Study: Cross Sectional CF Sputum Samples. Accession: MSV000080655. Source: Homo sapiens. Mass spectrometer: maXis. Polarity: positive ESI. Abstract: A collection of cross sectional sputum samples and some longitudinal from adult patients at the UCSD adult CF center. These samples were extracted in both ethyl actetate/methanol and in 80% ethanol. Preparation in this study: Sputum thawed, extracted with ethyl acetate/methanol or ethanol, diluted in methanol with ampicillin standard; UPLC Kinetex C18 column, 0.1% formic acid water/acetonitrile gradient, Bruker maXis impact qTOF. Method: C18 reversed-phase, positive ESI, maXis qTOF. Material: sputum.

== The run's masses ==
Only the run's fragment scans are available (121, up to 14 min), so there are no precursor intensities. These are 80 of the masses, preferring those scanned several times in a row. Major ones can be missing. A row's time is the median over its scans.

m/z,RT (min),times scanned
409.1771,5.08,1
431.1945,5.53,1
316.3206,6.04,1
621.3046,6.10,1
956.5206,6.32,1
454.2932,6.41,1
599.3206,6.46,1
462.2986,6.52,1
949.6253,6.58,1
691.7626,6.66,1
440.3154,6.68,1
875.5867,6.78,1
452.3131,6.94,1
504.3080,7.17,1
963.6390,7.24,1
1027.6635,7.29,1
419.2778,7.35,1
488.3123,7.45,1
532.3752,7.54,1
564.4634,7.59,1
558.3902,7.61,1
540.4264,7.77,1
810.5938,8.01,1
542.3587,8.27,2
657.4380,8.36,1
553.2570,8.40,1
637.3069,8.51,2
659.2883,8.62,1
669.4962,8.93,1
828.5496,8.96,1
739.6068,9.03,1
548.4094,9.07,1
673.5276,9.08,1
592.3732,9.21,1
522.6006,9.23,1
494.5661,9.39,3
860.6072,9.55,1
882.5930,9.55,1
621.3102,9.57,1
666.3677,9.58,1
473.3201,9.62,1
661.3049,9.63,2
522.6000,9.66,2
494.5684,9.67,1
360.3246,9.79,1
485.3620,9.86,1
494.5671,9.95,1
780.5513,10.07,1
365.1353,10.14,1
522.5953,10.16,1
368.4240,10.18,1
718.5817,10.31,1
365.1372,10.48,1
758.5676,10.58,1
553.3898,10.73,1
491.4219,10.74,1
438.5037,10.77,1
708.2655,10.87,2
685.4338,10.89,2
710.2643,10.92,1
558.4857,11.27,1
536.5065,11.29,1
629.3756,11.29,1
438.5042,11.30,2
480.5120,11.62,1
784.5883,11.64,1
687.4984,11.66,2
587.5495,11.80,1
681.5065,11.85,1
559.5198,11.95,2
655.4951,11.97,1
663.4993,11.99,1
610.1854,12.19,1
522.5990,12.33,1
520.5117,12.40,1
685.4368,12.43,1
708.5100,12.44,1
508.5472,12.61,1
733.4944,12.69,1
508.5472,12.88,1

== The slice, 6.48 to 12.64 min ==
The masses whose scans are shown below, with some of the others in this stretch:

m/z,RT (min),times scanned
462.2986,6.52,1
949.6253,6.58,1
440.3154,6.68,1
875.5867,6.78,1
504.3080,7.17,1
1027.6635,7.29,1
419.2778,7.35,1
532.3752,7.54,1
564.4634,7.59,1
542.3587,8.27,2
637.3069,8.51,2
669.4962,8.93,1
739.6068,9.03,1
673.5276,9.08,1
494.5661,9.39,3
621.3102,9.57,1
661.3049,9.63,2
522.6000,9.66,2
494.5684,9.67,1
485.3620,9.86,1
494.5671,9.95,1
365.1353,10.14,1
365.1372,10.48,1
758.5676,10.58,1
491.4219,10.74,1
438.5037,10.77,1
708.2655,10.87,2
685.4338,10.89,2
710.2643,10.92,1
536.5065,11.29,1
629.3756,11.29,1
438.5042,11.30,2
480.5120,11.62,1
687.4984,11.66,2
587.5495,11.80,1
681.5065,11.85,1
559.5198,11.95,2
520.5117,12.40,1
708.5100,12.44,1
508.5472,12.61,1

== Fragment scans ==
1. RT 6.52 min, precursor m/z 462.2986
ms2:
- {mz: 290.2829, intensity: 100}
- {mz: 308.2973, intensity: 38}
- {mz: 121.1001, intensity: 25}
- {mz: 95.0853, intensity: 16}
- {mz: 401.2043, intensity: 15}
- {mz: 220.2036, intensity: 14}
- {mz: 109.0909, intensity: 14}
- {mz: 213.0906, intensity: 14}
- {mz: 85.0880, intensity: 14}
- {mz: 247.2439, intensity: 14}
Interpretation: Small ions: 95.0853 C7H11+.

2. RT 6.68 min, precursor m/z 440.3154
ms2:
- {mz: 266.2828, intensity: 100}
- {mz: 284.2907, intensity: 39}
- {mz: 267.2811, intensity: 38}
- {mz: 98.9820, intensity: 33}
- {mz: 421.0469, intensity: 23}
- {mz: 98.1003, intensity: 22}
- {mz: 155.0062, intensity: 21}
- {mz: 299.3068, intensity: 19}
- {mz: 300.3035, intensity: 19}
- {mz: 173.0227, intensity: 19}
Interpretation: Best ion formula, uncertain: C28H42NO3+. Much of the strong signal is not assigned to this ion.

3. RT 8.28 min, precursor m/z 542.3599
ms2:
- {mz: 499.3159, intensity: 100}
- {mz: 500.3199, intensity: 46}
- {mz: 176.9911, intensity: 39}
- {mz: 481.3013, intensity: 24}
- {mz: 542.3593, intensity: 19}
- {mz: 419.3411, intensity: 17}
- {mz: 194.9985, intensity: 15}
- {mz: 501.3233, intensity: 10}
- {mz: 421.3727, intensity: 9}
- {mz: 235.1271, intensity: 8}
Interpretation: Best ion formula, uncertain: C27H54NNaO6P+. This scan alone may not settle the call. Confidence 0.78.
Peak formulas, by exact mass:
542.3593: C27H54NNaO6P+ (precursor)
499.3159: C25H49NaO6P+
176.9911: C3H7NaO5P+

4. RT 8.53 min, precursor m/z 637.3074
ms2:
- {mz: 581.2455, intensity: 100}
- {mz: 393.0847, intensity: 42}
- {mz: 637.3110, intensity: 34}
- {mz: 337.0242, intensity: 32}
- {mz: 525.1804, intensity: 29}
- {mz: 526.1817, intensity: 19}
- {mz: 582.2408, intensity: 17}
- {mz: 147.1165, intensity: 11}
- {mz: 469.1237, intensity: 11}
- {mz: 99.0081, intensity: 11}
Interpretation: Neutral losses: C4H8 to 581.2455. Small ions: 147.1165 C11H15+, 99.0081 C4H3O3+.

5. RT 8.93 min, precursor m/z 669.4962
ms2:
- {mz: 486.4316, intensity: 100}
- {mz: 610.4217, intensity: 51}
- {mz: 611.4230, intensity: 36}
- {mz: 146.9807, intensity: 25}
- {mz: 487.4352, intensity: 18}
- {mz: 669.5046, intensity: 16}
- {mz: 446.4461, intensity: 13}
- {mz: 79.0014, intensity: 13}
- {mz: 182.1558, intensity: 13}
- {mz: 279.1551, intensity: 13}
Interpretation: Tentatively the lipid SM 30:1;O2 (C35H71N2O6P, [M+Na]+). This scan alone may not settle the call. Confidence 0.58.
Peak formulas, by exact mass:
610.4217: C32H62NNaO6P+
486.4316: C32H56NO2+

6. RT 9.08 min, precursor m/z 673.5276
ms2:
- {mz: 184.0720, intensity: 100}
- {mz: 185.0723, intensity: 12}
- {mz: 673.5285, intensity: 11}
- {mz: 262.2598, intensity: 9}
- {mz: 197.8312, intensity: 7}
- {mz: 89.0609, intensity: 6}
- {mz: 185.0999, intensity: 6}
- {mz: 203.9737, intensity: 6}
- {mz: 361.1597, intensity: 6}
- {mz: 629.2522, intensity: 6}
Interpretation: Probably SM 32:2;O2, C37H73N2O6P, as [M+H]+. Confidence 0.74.
Peak formulas, by exact mass:
673.5285: C37H74N2O6P+ (precursor)
184.0720: C5H15NO4P+

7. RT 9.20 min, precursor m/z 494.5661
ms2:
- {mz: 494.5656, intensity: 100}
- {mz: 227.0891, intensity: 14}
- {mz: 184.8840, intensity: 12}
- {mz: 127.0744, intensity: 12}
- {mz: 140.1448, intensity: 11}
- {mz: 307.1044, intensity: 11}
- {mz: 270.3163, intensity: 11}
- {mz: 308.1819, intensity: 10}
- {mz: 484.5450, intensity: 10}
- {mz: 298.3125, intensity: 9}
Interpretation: Best ion formula, uncertain: C34H72N+.

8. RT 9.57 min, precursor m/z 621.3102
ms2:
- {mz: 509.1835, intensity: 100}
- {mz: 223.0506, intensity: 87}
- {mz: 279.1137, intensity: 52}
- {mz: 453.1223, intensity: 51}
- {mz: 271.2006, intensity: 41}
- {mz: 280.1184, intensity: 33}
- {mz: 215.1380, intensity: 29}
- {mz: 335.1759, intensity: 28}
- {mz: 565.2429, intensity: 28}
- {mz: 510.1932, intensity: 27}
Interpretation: C33H51O7P2+; most likely C33H50O7P2 as [M+H]+. No structure assigned. This scan alone may not settle the call. Confidence 0.85.
Possible structures for C33H50O7P2 [M+H]+ (probability):
0.29 CC(C)(C)c1ccc(OP2OCC3(CO2)COP(=O)(Oc2ccc(C(C)(C)C)cc2C(C)(C)C)OC3)c(C(C)(C)C)c1
0.03 CC(C)(C)c1ccc(OP2(=O)OCC3(CO2)COP(=O)(c2ccc(C(C)(C)C)cc2C(C)(C)C)OC3)c(C(C)(C)C)c1 (in silico)
0.68 not listed
Peak formulas, by exact mass:
510.1932: C25H36O7P2+•
509.1835: C25H35O7P2+
453.1223: C21H27O7P2+

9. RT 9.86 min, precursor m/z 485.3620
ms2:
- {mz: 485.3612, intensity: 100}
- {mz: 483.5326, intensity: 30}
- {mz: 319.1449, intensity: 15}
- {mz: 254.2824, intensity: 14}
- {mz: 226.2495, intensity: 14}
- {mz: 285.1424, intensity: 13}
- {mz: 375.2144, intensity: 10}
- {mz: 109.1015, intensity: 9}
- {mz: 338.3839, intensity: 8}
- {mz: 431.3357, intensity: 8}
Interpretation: Small ions: 109.1015 C8H13+.

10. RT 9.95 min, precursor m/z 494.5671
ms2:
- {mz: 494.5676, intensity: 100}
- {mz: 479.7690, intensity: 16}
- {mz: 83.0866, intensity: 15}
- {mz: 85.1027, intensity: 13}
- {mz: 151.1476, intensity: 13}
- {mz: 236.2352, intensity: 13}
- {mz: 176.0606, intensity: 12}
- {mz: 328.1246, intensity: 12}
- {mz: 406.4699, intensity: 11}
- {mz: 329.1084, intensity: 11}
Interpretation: Best ion formula, uncertain: C34H72N+. This scan alone may not settle the call.

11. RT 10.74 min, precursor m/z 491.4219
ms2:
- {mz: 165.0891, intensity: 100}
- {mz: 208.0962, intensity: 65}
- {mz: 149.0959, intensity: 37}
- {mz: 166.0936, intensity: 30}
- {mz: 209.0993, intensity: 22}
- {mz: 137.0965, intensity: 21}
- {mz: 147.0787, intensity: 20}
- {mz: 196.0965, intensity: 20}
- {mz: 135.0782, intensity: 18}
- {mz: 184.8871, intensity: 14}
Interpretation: Best ion formula, uncertain: C30H55N2O3+. Much of the strong signal is not assigned to this ion.

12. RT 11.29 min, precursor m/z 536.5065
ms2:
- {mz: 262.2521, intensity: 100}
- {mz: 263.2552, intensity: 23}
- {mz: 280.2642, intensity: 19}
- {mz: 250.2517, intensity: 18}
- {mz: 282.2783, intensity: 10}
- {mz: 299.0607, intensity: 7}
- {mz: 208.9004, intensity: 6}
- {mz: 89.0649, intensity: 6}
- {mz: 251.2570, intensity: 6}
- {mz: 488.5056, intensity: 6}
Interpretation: Tentative formulas, best first: C34H66NO3+, score 0.26.

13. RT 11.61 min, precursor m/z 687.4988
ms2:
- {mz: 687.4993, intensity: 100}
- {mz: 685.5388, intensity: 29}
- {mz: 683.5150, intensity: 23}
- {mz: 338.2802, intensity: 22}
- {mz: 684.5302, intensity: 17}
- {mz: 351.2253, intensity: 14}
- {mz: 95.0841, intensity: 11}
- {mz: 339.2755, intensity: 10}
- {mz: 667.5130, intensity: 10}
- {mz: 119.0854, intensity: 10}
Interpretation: Small ions: 119.0854 C9H11+.

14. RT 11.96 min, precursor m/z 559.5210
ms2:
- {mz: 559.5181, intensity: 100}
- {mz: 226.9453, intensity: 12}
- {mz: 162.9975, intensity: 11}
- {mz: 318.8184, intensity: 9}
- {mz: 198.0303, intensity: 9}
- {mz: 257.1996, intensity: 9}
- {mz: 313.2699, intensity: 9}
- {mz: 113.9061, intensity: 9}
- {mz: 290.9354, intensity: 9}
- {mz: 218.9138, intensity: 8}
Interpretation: Best ion formula, uncertain: C34H68N2NaO2+. This ion alone may not settle the call.

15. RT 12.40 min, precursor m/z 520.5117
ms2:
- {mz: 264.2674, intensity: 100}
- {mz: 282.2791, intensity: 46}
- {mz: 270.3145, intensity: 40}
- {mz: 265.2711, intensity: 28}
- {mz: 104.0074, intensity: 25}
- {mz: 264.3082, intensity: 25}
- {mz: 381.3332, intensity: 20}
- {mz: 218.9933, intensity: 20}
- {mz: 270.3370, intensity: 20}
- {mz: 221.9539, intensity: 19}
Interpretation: Tentative formulas, best first: C34H66NO2+, score 0.21.

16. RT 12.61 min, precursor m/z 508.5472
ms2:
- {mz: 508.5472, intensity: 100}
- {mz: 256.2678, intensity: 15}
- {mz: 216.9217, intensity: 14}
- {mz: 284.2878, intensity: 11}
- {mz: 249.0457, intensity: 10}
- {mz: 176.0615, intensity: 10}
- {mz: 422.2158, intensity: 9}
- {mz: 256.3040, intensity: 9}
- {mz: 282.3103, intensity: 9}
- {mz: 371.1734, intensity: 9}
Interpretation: Best ion formula, uncertain: C34H70NO+. This scan alone may not settle the call.

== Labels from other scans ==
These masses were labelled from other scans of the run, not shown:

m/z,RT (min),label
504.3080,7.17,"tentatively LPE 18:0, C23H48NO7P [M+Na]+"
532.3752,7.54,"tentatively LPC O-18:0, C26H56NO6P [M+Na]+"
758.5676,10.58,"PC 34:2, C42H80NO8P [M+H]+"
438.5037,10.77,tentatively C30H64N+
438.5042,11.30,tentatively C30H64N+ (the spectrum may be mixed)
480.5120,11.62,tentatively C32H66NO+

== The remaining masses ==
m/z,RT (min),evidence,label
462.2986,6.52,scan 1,unassigned
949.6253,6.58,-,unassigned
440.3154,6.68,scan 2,tentatively C28H42NO3+ (the spectrum may be mixed)
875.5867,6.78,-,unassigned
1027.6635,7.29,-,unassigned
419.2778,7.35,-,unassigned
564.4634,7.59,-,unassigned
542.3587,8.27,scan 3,tentatively C27H54NNaO6P+
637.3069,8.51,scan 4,unassigned
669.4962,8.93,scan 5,"tentatively SM 30:1;O2, C35H71N2O6P [M+Na]+"
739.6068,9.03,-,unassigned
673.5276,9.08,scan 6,"likely SM 32:2;O2, C37H73N2O6P [M+H]+"
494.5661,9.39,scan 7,tentatively C34H72N+
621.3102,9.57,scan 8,probably C33H50O7P2 [M+H]+
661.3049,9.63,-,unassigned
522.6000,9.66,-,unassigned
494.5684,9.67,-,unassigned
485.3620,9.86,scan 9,unassigned
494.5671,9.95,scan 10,tentatively C34H72N+
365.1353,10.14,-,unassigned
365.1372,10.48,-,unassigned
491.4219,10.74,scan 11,tentatively C30H55N2O3+ (the spectrum may be mixed)
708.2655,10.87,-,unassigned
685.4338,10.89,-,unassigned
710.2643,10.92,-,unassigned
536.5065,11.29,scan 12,unassigned
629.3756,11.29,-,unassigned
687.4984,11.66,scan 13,unassigned
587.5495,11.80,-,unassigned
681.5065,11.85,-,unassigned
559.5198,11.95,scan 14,tentatively C34H68N2NaO2+
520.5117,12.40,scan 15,unassigned
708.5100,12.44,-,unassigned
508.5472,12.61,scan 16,tentatively C34H70NO+